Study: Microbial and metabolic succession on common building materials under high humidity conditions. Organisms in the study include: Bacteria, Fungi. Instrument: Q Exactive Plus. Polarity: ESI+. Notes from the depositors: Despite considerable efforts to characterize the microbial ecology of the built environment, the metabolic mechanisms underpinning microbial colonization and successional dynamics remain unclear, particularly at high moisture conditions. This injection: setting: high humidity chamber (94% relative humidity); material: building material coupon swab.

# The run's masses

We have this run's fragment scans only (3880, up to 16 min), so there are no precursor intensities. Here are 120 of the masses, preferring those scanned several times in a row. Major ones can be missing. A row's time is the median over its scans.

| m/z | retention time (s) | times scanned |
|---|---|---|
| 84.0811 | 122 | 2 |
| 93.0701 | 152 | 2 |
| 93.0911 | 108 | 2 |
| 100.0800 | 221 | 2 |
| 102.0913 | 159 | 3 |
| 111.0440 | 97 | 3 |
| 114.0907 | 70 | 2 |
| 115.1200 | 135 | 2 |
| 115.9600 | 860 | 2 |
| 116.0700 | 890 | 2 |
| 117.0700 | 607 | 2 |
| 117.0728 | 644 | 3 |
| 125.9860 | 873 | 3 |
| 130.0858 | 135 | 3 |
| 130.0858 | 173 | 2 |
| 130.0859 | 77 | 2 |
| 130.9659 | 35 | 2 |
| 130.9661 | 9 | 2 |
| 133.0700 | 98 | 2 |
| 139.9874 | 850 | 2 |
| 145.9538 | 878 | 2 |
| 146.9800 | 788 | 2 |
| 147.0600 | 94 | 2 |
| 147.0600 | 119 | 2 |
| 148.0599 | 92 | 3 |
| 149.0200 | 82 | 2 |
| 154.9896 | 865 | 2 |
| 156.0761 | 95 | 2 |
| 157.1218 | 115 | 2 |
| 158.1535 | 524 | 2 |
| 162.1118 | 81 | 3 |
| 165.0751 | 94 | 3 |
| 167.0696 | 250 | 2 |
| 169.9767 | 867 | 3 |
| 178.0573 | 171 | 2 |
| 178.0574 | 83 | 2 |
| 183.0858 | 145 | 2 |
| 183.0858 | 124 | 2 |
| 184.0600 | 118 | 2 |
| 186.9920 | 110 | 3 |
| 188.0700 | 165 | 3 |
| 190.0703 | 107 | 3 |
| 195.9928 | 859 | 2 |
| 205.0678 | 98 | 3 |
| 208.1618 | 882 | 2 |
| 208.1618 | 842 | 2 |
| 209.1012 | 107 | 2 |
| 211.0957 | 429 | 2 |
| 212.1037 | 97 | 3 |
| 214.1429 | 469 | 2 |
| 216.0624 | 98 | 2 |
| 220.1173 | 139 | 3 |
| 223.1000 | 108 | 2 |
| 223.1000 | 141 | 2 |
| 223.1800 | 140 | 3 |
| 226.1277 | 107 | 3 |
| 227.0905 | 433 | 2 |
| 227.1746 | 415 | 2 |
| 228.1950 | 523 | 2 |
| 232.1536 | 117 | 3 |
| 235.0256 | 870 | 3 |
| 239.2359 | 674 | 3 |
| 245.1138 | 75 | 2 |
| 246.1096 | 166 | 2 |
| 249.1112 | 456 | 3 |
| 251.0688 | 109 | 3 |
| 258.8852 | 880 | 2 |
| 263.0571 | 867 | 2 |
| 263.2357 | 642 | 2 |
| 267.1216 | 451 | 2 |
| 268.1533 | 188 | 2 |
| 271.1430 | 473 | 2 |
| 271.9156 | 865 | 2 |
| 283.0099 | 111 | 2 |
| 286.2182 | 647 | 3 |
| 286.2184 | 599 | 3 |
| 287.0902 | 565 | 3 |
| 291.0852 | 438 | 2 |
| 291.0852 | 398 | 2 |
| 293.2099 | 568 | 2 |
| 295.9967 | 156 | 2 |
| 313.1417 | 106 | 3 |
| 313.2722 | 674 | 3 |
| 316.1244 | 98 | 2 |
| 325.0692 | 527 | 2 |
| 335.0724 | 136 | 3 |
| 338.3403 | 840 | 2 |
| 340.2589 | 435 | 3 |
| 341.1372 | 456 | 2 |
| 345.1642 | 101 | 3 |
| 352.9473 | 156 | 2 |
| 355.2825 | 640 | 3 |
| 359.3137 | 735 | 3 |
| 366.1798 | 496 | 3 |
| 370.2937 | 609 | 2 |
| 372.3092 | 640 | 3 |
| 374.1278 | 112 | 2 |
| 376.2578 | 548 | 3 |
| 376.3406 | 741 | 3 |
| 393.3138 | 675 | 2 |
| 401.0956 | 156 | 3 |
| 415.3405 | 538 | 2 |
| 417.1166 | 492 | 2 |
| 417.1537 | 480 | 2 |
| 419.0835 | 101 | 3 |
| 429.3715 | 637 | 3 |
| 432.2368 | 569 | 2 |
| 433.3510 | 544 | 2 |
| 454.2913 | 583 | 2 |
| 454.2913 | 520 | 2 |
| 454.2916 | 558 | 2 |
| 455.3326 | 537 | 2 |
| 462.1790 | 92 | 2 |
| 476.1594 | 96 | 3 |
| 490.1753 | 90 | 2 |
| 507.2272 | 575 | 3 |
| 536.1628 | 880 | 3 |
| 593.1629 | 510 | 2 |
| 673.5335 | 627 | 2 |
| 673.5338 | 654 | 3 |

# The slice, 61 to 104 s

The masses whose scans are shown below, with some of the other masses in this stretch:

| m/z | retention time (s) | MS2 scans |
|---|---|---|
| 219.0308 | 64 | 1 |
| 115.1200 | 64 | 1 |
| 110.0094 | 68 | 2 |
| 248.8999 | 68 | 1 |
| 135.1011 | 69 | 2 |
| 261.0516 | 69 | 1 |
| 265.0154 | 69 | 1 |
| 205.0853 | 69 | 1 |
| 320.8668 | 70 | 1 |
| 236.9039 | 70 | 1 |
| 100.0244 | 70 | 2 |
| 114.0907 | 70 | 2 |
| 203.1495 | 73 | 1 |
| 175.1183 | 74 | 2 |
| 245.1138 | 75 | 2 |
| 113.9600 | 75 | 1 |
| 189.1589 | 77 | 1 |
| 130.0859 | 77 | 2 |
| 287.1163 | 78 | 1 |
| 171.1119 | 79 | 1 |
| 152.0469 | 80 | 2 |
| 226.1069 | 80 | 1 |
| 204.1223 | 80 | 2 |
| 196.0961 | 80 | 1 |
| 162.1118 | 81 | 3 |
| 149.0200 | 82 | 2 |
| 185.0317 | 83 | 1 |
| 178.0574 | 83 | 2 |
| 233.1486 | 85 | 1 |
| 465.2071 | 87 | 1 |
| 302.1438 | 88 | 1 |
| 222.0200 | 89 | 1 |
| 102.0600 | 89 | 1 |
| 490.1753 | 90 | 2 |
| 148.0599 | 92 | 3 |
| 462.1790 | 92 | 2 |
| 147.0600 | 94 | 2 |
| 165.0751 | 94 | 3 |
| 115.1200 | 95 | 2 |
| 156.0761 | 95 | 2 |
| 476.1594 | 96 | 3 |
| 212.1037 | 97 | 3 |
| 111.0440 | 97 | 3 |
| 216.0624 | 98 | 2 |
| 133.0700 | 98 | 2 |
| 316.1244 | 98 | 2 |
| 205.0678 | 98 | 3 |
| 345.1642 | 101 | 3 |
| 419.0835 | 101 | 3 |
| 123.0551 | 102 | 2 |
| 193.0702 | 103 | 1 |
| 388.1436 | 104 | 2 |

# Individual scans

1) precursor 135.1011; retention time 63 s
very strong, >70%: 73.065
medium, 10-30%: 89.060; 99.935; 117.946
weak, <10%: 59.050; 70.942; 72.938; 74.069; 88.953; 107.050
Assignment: [M+H]+ of C6H14O3, probably 2-(2-Ethoxyethoxy)ethanol, CCOCCOCCO.
Candidates for C6H14O3 [M+H]+, with the chance of each:
  78% 2-(2-Ethoxyethoxy)ethanol, CCOCCOCCO
  22% other
Fragment ions:
  59.050 C3H7O+ (C3H8O2 lost)
  73.065 C4H9O+ (C2H6O2 lost)
  89.060 C4H9O2+ (C2H6O lost)

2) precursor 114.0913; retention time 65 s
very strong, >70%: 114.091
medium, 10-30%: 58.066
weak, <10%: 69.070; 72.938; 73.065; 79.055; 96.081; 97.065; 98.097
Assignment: Likely formula C6H11NO ([M+H]+, ion C6H12NO+).
Candidates for C6H11NO [M+H]+, with the chance of each:
  21% Caprolactam, OC1=NCCCCC1
  5% oxepan-2-imine, N=C1CCCCCO1
  74% other
Fragment ions:
  58.066 C3H8N+ (C3H4O lost)
  69.070 C5H9+ (CH3NO lost)
  73.065 C4H9O+ (C2H3N lost)
  79.055 C6H7+ (H2O + NH3 lost)
  96.081 C6H10N+ (H2O lost)
  97.065 C6H9O+ (NH3 lost)
  114.091 precursor

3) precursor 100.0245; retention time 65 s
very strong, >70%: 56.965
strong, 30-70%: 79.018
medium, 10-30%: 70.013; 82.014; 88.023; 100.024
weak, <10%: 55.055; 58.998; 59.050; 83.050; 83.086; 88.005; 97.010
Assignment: Mass differences fit H2O to 82.014, CH2O to 70.013.

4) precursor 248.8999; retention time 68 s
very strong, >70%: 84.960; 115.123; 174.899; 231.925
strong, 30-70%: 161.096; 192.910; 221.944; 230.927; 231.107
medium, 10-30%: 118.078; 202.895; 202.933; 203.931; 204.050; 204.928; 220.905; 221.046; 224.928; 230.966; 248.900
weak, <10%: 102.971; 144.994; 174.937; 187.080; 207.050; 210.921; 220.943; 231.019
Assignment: Reads as inorganic or metal-containing ion.

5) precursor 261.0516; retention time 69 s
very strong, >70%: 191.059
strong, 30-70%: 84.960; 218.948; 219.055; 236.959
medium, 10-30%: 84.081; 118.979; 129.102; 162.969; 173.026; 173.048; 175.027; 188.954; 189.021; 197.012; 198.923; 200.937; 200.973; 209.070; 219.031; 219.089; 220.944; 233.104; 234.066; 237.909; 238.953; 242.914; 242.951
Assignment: Likely iron adduct ion: FeC8H17N2O4+.

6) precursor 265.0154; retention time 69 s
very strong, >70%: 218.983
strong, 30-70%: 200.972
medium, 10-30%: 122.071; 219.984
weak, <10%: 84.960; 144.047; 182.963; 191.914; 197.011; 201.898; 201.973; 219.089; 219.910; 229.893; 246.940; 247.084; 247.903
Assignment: Reads as inorganic or metal-containing ion.

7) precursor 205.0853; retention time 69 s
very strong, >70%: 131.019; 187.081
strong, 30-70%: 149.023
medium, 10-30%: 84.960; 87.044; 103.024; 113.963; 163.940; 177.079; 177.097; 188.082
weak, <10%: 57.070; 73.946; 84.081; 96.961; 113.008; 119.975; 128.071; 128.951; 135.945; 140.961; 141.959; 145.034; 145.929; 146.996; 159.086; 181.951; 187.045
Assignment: Mass differences fit C4H8 to 149.023. Small ions: 128.071 C6H10NO2+, 87.044 C4H7O2+.

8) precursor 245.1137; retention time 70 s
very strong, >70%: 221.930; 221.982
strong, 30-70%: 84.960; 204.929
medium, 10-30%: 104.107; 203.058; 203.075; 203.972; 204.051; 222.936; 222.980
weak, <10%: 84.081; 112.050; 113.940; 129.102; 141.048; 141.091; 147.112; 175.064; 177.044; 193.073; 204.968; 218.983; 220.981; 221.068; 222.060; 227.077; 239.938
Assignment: Best ion formula, uncertain: C10H22KO4+. This ion alone may not settle the call. Much of the strong signal is not assigned to this ion.

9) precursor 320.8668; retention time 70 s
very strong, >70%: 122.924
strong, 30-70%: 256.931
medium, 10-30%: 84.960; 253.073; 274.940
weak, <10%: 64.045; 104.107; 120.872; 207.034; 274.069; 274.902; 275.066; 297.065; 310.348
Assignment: Reads as inorganic or metal-containing ion.

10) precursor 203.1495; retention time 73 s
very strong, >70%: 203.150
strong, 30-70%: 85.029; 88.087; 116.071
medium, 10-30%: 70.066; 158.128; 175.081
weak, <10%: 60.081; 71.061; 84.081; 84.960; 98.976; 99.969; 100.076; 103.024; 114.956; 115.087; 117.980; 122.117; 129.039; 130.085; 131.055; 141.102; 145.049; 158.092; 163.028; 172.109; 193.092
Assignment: Likely formula C8H18N4O2 ([M+H]+, ion C8H19N4O2+). Likely class: Carboxylic acids and derivatives.
Candidates for C8H18N4O2 [M+H]+, with the chance of each:
  20% Symmetric dimethylarginine, CN=C(NC)NCCCC(N)C(=O)O
  80% other
Fragment ions:
  60.081 C3H10N+ (C5H9N3O2 lost)
  70.066 C4H8N+ (C4H11N3O2 lost)
  71.061 C3H7N2+ (C5H12N2O2 lost)
  84.081 C5H10N+ (C3H9N3O2 lost)
  85.029 C4H5O2+ (C4H14N4 lost)
  88.087 C3H10N3+ (C5H9NO2 lost)
  100.076 C5H10NO+ (C3H9N3O lost)
  115.087 C5H11N2O+ (C3H8N2O lost)
  116.071 C5H10NO2+ (C3H9N3 lost)
  141.102 C7H13N2O+ (CH6N2O lost)
  158.092 C6H12N3O2+ (C2H7N lost)
  158.128 C7H16N3O+ (CH3NO lost)
  172.109 C7H14N3O2+ (CH5N lost)
  203.150 precursor

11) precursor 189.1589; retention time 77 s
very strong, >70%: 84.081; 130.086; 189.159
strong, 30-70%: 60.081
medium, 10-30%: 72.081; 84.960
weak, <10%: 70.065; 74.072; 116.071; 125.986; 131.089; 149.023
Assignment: Neutral formula C9H20N2O2 ([M+H]+); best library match Nepsilon,nepsilon,nepsilon-trimethyllysine, SMILES C[N+](C)(C)CCCCC(N)C(=O)[O-]. (Carboxylic acids and derivatives).
Fragment ions:
  60.081 C3H10N+ protonated trimethylamine
  84.081 C5H10N+ (C4H11NO2 lost)
  130.086 C6H12NO2+ (C3H9N lost)
  189.159 precursor

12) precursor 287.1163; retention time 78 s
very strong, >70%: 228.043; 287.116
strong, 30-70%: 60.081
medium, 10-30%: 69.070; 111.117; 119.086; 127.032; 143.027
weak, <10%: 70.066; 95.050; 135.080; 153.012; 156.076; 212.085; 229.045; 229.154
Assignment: Mass differences fit C3H9N to 228.043. Tentative formulas, best first: C11H19N4O3S+, score 0.66. The first would be C11H18N4O3S as [M+H]+. If C11H19N4O3S+: fragment formulas: 228.043 C8H10N3O3S+, 212.085 C9H14N3OS+, 156.076 C6H10N3O2+, 153.012 C6H5N2OS+, 143.027 C5H7N2OS+, 127.032 C5H7N2S+, 119.086 C9H11+, 111.117 C8H15+, 70.066 C4H8N+, 69.070 C5H9+, 60.081 C3H10N+.

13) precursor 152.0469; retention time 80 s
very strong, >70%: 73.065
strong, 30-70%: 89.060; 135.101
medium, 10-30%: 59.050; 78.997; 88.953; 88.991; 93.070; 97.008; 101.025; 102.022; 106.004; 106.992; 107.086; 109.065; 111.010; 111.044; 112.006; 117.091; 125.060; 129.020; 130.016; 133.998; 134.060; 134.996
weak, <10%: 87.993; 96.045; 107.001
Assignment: Mass differences fit C2H6O to 106.004. Small ions: 111.044 C6H7O2+, 96.045 C5H6NO+, 89.060 C4H9O2+, 73.065 C4H9O+, 59.050 C3H7O+. Commonly read as 89.060 (polyethylene glycol unit), though other structures fit.

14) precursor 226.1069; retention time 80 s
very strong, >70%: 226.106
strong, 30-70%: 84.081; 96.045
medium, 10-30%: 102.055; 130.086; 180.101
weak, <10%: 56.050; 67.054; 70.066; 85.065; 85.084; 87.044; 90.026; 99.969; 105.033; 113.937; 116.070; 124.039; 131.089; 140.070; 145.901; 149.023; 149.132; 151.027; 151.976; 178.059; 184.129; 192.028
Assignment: The ion is C11H16NO4+.
Fragment ions:
  84.081 C5H10N+ (C6H6O4 lost)
  85.065 C5H9O+ (C6H7NO3 lost)
  87.044 C4H7O2+ (C7H9NO2 lost)
  96.045 C5H6NO+ (C6H10O3 lost)
  102.055 C4H8NO2+ (C7H8O2 lost)
  105.033 C7H5O+ (C4H11NO3 lost)
  124.039 C6H6NO2+ (C5H10O2 lost)
  130.086 C6H12NO2+ (C5H4O2 lost)
  140.070 C7H10NO2+ (C4H6O2 lost)
  149.023 C8H5O3+
  180.101 C10H14NO2+ (CH2O2 lost)
  226.106 precursor

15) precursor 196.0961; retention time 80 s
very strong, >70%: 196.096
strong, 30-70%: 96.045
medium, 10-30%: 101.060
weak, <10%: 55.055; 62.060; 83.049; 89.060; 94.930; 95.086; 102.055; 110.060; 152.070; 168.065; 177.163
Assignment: The ion is C10H14NO3+.
Candidates for C10H13NO3 [M+H]+, with the chance of each:
  14% 5-(4-oxo-1-pyridinyl)pentanoic acid, O=C(O)CCCCn1ccc(=O)cc1
  3% O=C([O-])CCCC[n+]1cccc(O)c1 (in silico)
  83% other
Fragment ions:
  55.055 C4H7+ (C6H7NO3 lost)
  83.049 C5H7O+ (C5H7NO2 lost)
  89.060 C4H9O2+ (C6H5NO lost)
  96.045 C5H6NO+ (C5H8O2 lost)
  101.060 C5H9O2+ (C5H5NO lost)
  102.055 C4H8NO2+ (C6H6O lost)
  110.060 C6H8NO+ (C4H6O2 lost)
  168.065 C8H10NO3+ (C2H4 lost)
  196.096 precursor

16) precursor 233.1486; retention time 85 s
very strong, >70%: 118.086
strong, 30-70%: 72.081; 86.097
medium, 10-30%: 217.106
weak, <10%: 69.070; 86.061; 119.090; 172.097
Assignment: Likely formula C10H20N2O4 ([M+H]+, ion C10H21N2O4+).
Fragment ions:
  69.070 C5H9+ (C5H12N2O4 lost)
  72.081 C4H10N+ (C6H11NO4 lost)
  86.097 C5H12N+ (C5H9NO4 lost)
  118.086 C5H12NO2+ (C5H9NO2 lost)
  172.097 C8H14NO3+ (C2H7NO lost)

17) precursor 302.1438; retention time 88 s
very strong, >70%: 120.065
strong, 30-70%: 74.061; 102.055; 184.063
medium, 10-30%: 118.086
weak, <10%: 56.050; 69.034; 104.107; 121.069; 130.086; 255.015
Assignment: Small ions: 120.065 C4H10NO3+, 118.086 C5H12NO2+, 104.107 C5H14NO+, 102.055 C4H8NO2+, 74.061 C3H8NO+.

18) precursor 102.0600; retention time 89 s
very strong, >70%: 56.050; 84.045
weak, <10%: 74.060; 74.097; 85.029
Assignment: Unknown.

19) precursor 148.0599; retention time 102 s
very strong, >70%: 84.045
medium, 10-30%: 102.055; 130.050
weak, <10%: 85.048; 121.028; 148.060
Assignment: Neutral formula C5H9NO4 ([M+H]+); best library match glutamic acid, SMILES NC(CCC(=O)O)C(=O)O. A positional isomer or stereoisomer could give the same spectrum. Class: Organic acids and derivatives / Carboxylic acids and derivatives.
Fragment ions:
  84.045 C4H6NO+ (CH2O2 + H2O lost)
  102.055 C4H8NO2+ (CH2O2 lost)
  130.050 C5H8NO3+ (H2O lost)
  148.060 precursor

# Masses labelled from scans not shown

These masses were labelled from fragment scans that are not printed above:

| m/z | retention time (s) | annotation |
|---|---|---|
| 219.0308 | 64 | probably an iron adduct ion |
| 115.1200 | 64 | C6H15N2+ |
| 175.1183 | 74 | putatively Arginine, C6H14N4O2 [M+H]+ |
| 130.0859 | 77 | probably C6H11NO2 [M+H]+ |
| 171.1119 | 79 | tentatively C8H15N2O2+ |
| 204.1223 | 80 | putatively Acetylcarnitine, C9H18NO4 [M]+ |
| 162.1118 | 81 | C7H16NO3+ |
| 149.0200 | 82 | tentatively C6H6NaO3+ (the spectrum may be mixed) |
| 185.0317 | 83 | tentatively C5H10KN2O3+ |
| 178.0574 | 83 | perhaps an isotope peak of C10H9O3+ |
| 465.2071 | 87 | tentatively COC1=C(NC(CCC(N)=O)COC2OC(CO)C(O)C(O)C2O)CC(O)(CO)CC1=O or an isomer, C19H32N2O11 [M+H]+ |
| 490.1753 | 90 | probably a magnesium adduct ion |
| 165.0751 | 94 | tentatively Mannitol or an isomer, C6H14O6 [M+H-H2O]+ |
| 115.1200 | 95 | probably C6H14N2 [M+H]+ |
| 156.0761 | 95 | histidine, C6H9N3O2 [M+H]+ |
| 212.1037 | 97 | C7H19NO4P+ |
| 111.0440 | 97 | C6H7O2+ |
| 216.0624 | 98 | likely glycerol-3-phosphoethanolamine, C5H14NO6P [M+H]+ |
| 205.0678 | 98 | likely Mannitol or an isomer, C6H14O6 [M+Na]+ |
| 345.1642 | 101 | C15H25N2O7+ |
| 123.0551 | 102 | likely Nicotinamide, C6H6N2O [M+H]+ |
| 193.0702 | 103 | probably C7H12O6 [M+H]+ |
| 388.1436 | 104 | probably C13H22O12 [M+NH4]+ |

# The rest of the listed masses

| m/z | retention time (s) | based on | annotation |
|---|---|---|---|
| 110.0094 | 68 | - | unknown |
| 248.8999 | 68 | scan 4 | probably an inorganic or metal-containing ion |
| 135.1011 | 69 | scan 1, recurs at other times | likely 2-(2-Ethoxyethoxy)ethanol, C6H14O3 [M+H]+, usually a lab contaminant (perhaps background, or a peak's tail) |
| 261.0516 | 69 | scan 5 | probably an iron adduct ion |
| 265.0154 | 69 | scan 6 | probably an inorganic or metal-containing ion |
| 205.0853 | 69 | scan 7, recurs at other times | unknown (perhaps background, or a peak's tail) |
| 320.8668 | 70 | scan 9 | probably an inorganic or metal-containing ion |
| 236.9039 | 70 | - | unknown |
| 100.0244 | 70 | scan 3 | unknown |
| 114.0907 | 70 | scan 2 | probably C6H11NO [M+H]+ |
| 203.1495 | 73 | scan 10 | probably C8H18N4O2 [M+H]+ |
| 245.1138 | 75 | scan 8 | tentatively C10H22KO4+ (the spectrum may be mixed) |
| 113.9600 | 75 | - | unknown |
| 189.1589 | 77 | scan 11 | putatively Nepsilon,nepsilon,nepsilon-trimethyllysine, C9H20N2O2 [M+H]+ |
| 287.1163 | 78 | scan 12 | unknown |
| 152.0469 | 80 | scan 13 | unknown |
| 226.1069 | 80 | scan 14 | C11H16NO4+ |
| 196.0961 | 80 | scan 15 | C10H14NO3+ |
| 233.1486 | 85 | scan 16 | probably C10H20N2O4 [M+H]+ |
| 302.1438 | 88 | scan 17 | unknown |
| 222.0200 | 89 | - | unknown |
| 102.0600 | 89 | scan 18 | unknown |
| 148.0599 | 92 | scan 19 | putatively glutamic acid, C5H9NO4 [M+H]+ |
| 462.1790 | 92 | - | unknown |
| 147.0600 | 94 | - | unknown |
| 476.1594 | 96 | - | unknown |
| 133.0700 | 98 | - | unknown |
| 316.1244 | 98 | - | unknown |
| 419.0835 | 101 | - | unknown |